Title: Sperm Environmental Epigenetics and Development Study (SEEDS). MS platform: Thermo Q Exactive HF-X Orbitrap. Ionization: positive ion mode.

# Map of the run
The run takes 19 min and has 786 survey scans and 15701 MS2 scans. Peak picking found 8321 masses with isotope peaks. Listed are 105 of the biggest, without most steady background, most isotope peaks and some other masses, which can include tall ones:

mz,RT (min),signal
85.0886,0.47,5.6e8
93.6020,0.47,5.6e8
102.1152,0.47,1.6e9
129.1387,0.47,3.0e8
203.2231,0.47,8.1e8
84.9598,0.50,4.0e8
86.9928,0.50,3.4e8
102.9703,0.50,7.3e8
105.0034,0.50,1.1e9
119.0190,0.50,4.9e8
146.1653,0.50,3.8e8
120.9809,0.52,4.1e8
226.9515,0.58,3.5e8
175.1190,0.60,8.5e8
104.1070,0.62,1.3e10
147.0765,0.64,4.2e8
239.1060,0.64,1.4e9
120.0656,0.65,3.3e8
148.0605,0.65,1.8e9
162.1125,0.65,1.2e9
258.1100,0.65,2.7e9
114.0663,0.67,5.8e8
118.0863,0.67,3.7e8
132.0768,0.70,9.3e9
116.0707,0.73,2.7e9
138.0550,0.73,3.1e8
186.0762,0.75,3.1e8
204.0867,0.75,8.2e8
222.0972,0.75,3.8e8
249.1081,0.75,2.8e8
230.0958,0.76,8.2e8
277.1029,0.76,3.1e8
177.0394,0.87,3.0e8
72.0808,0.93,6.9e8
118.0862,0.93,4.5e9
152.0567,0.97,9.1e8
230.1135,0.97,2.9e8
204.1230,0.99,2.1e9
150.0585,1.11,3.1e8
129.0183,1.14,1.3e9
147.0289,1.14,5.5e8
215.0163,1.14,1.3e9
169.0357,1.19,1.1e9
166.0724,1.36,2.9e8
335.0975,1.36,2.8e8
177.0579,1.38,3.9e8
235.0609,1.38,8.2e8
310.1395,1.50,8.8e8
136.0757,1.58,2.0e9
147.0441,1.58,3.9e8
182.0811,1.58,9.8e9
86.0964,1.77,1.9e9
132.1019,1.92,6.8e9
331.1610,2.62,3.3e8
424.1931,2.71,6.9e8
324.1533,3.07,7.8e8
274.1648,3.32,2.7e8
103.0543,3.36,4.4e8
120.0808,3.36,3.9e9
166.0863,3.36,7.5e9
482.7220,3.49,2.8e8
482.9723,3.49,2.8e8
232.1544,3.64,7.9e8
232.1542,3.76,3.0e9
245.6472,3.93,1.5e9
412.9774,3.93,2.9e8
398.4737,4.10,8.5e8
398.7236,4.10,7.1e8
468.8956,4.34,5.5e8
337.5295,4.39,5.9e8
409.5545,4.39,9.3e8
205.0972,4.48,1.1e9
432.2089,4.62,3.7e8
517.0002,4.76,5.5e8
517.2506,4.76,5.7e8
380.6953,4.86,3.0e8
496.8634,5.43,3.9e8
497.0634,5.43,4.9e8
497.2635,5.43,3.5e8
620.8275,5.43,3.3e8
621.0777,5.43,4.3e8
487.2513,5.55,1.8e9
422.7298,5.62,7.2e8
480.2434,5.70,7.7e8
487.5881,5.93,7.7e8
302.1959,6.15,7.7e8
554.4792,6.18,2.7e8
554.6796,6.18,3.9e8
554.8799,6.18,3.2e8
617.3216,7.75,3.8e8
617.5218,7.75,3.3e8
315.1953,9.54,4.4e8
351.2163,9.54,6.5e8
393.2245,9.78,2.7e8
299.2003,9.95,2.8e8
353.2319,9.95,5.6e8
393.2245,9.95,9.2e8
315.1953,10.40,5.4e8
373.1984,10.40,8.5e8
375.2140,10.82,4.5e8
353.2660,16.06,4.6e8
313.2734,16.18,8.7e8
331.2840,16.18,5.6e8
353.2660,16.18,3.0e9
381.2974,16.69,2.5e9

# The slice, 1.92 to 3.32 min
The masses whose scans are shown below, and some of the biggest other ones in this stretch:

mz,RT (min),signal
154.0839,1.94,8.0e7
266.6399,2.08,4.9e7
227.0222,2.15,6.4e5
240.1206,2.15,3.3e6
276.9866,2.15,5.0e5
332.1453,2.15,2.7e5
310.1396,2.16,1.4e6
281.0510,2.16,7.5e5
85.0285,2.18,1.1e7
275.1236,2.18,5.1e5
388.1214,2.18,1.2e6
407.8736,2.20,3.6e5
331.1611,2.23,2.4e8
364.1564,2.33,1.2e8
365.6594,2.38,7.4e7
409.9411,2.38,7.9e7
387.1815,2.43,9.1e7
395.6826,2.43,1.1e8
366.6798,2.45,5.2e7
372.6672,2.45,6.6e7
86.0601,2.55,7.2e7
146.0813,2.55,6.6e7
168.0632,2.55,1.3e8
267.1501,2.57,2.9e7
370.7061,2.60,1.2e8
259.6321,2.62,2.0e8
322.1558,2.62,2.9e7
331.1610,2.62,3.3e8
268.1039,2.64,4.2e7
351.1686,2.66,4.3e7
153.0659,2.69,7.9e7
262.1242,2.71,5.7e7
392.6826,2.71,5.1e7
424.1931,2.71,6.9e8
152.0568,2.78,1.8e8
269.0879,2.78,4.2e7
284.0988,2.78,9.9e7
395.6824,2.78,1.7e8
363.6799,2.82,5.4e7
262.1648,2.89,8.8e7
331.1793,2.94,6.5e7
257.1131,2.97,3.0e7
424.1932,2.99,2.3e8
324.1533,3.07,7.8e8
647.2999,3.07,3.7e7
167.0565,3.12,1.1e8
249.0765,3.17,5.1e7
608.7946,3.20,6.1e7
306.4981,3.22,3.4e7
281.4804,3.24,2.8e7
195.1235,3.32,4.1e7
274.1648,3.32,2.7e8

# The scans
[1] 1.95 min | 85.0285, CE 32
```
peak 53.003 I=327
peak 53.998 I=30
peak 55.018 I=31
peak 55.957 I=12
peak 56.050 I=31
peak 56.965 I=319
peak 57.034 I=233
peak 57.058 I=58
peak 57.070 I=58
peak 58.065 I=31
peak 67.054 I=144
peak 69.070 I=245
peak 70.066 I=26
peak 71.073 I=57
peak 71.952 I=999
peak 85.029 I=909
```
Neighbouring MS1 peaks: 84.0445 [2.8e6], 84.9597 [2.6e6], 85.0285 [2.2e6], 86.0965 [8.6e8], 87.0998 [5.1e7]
Losses from the precursor: CH4O to 53.003. Tentative composition C4H5O2+. This ion alone may not settle the call. The spectrum may be mixed.

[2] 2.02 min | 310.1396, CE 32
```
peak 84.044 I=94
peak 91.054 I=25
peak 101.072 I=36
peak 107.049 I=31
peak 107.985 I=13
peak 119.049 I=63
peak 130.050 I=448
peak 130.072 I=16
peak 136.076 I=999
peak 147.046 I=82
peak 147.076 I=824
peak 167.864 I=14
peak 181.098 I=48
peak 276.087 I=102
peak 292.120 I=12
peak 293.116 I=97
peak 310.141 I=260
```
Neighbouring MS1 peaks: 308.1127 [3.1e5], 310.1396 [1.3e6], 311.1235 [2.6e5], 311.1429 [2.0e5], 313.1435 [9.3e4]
Peaks explained: 181.098 C9H13N2O2+, 147.076 C5H11N2O3+, 136.076 C8H10NO+, 130.050 C5H8NO3+, 119.049 C8H7O+, 84.044 C4H6NO+. [M+H]+ of C14H19N3O5; probably tyrosylglutamine, NC(=O)CCC(NC(=O)C(N)Cc1ccc(O)cc1)C(=O)O or a near isomer. Confidence 0.77.

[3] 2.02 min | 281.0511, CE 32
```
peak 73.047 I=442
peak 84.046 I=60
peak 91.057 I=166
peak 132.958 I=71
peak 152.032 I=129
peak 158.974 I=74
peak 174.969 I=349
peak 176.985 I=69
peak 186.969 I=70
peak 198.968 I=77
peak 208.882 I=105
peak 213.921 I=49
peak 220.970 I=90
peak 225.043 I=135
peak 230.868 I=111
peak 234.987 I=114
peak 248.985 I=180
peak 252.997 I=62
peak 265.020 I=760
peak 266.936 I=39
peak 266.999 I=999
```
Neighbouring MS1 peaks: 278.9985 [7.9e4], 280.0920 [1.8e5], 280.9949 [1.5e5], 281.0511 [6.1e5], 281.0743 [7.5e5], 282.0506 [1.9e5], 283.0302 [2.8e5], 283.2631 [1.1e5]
Reads as siloxane background ion. Confidence 0.95. The spectrum may be mixed.

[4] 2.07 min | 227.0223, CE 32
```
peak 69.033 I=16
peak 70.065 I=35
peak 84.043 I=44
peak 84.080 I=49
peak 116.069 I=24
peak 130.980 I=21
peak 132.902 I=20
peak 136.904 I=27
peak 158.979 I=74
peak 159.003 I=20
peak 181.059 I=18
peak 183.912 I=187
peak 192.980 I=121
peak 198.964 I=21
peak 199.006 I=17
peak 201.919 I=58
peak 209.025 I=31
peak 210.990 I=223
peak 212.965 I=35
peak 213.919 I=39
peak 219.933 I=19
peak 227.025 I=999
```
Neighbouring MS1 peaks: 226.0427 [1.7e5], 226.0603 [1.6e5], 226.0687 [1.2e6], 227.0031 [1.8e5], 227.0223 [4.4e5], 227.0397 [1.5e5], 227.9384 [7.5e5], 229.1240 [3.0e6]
Reads as inorganic or metal-containing ion. Confidence 0.80. The spectrum may be mixed.

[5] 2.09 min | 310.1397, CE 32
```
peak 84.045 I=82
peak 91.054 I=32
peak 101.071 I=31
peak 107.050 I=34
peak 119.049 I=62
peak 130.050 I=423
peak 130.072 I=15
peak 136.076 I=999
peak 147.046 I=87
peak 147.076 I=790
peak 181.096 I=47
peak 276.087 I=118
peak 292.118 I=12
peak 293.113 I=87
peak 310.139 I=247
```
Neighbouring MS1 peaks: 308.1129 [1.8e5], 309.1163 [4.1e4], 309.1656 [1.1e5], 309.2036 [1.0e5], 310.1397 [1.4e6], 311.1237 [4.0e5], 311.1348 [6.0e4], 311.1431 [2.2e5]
[M+H]+ of C14H19N3O5; probably tyrosylglutamine, NC(=O)CCC(NC(=O)C(N)Cc1ccc(O)cc1)C(=O)O or a near isomer. Confidence 0.77. Likely class: Carboxylic acids and derivatives.

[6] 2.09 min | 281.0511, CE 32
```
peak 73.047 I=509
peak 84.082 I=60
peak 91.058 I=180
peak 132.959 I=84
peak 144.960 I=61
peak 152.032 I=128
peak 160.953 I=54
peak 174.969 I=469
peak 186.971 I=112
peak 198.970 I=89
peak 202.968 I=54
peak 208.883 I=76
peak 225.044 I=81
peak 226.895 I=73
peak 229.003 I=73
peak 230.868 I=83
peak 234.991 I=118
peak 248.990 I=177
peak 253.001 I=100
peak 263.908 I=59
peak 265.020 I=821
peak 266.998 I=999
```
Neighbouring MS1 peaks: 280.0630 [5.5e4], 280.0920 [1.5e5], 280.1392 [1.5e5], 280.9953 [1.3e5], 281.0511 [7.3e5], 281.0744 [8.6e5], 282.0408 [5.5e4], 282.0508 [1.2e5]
Reads as siloxane background ion. Confidence 0.95. The spectrum may be mixed.

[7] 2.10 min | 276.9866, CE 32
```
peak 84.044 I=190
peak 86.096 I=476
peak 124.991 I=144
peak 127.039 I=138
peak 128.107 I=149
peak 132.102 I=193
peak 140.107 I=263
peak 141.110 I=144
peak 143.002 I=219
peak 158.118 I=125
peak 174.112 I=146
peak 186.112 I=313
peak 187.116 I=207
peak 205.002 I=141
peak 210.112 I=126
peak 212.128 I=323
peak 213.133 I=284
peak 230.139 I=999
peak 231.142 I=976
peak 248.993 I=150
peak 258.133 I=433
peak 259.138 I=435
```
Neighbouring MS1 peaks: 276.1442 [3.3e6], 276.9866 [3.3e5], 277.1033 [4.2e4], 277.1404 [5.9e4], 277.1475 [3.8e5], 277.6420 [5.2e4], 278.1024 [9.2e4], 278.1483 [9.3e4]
Reads as inorganic or metal-containing ion. This scan alone may not settle the call. Confidence 0.71. The spectrum may be mixed.

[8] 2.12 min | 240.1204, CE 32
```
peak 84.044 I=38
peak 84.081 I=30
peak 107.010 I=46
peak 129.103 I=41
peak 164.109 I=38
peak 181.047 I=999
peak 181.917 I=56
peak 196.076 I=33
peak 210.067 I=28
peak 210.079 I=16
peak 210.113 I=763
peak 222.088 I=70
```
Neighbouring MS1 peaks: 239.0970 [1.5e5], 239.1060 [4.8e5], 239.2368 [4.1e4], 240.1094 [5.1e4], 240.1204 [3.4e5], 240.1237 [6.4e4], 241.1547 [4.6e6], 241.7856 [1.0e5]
Losses from the precursor: C3H9N to 181.047. Likely Propionylcarnitine, CCC(=O)OC(CC(=O)[O-])C[N+](C)(C)C (C10H19NO4, [M+Na]+). This scan alone may not settle the call. Confidence 0.81.
Possible structures for C10H19NO4 [M+Na]+ (probability):
  Propionylcarnitine, CCC(=O)OC(CC(=O)[O-])C[N+](C)(C)C (0.81)
  something else (0.19)

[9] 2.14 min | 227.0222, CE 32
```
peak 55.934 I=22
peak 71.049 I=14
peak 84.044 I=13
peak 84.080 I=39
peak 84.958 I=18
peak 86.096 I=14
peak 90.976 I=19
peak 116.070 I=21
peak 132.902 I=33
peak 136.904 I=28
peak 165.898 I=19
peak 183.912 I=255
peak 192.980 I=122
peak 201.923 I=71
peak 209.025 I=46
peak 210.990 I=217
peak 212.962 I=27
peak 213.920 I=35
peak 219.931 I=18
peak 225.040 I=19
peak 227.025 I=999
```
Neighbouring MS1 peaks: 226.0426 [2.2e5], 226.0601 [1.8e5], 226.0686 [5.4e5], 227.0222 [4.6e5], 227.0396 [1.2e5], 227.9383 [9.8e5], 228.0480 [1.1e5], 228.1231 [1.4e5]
Reads as metal adduct ion. Confidence 0.53.

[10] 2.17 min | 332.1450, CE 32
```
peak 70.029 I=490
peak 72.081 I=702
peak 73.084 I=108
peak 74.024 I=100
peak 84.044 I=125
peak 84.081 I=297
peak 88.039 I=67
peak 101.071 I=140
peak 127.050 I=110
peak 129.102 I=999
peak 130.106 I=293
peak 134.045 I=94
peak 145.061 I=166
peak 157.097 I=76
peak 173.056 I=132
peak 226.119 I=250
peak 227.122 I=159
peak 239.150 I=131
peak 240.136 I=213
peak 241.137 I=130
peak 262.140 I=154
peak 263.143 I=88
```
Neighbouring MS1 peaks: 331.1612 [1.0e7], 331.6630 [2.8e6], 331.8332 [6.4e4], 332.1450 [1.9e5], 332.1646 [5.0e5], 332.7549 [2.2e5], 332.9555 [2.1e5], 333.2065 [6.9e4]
Assigned product ions: 226.119 C10H16N3O3+, 145.061 C5H9N2O3+, 129.102 C6H13N2O+, 84.081 C5H10N+, 72.081 C4H10N+, 70.029 C3H4NO+. Likely formula C13H21N3O7 ([M+H]+, ion C13H22N3O7+). Confidence 0.97.

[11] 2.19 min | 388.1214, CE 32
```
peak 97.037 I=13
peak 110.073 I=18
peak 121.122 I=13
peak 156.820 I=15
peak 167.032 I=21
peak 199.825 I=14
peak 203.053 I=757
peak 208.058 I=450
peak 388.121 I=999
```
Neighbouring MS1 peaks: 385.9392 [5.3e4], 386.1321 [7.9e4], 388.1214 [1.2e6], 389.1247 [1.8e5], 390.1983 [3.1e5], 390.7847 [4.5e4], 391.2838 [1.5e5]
Likely formula C14H23NO10 ([M+Na]+, ion C14H23NNaO10+). Confidence 0.99.

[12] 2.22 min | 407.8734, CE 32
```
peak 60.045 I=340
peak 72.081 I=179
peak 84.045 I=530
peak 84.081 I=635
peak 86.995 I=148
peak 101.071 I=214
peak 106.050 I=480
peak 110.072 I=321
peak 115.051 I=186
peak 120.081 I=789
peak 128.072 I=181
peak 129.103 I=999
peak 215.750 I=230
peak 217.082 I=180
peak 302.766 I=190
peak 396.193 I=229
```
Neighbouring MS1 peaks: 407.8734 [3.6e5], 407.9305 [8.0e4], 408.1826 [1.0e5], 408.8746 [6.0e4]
Small ions: 120.081 C8H10N+, 106.050 C3H8NO3+, 84.081 C5H10N+, 84.045 C4H6NO+, 60.045 C2H6NO+. Often a marker: 120.081 (phenylalanine immonium), 84.081 (lysine or pipecolate immonium), 84.045 (glutamate or glutamine fragment); isomers are possible. Formula: undetermined. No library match.

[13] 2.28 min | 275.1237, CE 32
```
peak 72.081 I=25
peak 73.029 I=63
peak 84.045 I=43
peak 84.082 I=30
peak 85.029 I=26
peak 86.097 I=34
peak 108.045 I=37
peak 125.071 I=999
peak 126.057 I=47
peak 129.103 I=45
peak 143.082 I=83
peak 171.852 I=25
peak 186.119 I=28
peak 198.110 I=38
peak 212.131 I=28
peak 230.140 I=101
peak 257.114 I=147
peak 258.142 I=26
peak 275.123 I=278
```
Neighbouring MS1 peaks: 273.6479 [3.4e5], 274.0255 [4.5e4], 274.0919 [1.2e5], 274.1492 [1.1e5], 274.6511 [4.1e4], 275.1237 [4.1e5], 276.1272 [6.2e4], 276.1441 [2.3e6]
Likely formula C11H18N2O6 ([M+H]+, ion C11H19N2O6+). Confidence 0.96.

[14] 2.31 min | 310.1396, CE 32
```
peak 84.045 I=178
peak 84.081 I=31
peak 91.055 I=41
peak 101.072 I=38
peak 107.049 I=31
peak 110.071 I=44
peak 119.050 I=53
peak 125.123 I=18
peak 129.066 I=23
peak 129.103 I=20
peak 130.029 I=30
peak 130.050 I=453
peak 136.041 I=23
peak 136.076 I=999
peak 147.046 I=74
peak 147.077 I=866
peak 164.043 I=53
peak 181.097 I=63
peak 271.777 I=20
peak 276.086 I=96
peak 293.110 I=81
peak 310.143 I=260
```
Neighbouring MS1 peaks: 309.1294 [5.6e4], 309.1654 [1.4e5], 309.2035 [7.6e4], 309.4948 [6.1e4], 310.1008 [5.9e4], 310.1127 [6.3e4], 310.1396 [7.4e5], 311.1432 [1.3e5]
[M+H]+ of C14H19N3O5; probably tyrosylglutamine, NC(=O)CCC(NC(=O)C(N)Cc1ccc(O)cc1)C(=O)O or a near isomer. Confidence 0.77.

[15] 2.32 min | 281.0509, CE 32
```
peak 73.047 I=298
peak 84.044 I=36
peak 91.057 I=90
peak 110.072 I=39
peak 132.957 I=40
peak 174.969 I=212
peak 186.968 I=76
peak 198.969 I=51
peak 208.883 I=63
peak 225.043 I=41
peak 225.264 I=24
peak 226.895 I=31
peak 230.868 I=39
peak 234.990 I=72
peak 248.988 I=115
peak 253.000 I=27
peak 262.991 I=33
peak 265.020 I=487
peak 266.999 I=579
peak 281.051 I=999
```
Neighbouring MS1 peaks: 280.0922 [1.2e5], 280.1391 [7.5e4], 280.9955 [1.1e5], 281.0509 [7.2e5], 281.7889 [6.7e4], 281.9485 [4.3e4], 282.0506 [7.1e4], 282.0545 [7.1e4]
Reads as siloxane background ion. Confidence 0.95.

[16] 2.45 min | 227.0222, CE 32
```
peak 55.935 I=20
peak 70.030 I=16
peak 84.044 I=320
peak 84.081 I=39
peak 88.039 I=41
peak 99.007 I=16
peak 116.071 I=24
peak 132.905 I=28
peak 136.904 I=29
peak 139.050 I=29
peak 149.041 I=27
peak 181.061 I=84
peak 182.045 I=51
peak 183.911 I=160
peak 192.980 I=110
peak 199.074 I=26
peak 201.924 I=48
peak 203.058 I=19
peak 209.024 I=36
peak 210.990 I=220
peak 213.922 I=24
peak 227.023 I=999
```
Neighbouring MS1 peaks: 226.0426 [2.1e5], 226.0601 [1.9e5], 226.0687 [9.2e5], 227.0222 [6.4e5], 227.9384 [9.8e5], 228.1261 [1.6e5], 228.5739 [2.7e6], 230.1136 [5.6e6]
Reads as metal adduct ion. Confidence 0.53.

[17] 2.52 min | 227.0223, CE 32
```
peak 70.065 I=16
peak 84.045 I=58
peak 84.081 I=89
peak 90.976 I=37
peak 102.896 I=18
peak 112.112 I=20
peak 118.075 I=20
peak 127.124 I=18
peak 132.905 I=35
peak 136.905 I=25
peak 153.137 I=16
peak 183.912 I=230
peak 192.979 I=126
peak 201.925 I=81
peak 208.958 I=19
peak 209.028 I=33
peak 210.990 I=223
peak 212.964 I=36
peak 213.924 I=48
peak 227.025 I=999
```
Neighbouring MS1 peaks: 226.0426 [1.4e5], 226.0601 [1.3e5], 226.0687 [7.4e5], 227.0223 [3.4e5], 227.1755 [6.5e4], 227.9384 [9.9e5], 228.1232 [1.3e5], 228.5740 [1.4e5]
Reads as inorganic or metal-containing ion. Confidence 0.80. The spectrum may be mixed.

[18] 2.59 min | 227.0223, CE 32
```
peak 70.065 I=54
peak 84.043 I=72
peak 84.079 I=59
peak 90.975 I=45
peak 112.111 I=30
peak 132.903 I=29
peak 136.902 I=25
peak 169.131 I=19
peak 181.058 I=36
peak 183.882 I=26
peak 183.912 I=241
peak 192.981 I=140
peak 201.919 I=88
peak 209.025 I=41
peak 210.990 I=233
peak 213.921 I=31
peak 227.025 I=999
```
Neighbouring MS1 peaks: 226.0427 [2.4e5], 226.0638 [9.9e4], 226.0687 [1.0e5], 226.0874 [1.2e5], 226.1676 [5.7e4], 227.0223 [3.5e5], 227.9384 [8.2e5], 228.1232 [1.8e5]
Reads as metal adduct ion. Confidence 0.53.

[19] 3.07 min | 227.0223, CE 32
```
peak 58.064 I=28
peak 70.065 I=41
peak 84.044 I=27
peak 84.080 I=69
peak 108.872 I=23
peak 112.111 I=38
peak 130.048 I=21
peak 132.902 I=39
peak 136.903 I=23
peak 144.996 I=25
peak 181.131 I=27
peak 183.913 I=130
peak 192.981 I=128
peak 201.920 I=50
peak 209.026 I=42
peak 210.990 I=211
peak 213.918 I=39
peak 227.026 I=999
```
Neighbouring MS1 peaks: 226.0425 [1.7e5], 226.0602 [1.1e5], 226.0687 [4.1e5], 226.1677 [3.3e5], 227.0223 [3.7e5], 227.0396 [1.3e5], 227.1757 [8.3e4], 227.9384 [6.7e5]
Reads as metal adduct ion. Confidence 0.53. The spectrum may be mixed.

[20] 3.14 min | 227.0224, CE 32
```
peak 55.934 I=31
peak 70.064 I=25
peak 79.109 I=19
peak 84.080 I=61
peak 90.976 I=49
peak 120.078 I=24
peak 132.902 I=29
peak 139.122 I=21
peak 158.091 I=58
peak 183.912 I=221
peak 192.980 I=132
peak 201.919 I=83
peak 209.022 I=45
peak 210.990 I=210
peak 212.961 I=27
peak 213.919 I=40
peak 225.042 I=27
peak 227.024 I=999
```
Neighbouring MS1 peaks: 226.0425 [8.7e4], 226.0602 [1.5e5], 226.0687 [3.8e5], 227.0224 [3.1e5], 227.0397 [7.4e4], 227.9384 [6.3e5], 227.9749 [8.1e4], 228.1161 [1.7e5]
Reads as inorganic or metal-containing ion. Confidence 0.80.

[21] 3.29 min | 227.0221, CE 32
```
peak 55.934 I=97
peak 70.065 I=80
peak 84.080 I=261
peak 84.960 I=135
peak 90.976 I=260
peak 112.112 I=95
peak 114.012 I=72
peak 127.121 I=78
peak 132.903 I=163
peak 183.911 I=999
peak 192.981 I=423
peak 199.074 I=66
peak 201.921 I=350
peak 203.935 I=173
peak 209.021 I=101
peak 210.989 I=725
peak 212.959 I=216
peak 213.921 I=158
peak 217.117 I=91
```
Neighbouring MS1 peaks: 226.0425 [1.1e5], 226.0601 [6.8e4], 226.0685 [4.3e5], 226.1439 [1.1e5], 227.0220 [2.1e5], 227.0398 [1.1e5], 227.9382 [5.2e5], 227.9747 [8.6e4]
Reads as inorganic or metal-containing ion. Confidence 0.80. The spectrum may be mixed.

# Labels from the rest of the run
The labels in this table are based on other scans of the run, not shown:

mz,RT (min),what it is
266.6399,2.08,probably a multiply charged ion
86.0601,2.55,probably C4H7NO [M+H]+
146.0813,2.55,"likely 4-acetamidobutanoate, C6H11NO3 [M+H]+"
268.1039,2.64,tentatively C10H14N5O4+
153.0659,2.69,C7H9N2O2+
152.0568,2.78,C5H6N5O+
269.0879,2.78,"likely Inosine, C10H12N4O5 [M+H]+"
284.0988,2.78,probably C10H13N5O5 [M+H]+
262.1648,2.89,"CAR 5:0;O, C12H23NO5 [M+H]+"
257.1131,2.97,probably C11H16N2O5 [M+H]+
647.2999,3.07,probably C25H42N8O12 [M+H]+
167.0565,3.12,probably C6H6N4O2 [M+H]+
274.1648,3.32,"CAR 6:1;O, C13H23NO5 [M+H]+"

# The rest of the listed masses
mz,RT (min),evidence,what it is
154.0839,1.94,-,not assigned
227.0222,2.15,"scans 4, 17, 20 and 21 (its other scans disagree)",probably an inorganic or metal-containing ion
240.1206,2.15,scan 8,"likely Propionylcarnitine, C10H19NO4 [M+Na]+"
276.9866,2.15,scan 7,probably an inorganic or metal-containing ion
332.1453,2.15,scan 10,probably C13H21N3O7 [M+H]+
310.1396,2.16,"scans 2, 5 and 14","likely tyrosylglutamine or an isomer, C14H19N3O5 [M+H]+"
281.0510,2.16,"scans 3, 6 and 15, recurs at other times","probably a siloxane background ion (perhaps background, or a peak's tail)"
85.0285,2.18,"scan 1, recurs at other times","tentatively C4H5O2+ (the spectrum may be mixed) (perhaps background, or a peak's tail)"
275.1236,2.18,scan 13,probably C11H18N2O6 [M+H]+
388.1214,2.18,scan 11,probably C14H23NO10 [M+Na]+
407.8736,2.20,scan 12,not assigned
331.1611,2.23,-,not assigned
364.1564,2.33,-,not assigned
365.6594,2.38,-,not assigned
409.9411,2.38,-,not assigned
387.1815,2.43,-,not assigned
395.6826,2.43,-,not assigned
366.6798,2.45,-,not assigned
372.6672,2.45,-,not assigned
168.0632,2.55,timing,probably [M+Na]+ of the molecule that gives 146.0813 (likely 4-acetamidobutanoate)
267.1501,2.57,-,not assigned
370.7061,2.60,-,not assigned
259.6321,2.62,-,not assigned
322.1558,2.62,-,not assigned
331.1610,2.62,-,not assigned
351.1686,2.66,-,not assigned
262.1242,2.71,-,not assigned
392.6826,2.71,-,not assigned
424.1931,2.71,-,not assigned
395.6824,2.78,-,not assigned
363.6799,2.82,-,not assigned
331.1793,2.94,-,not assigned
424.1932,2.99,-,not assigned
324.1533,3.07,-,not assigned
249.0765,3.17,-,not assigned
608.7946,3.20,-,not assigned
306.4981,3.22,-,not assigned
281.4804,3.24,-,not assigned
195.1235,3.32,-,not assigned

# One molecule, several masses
- At 2.55 min, 2 masses probably come from one molecule, likely 4-acetamidobutanoate (C6H11NO3): 146.0813 [M+H]+ and 168.0632 [M+Na]+.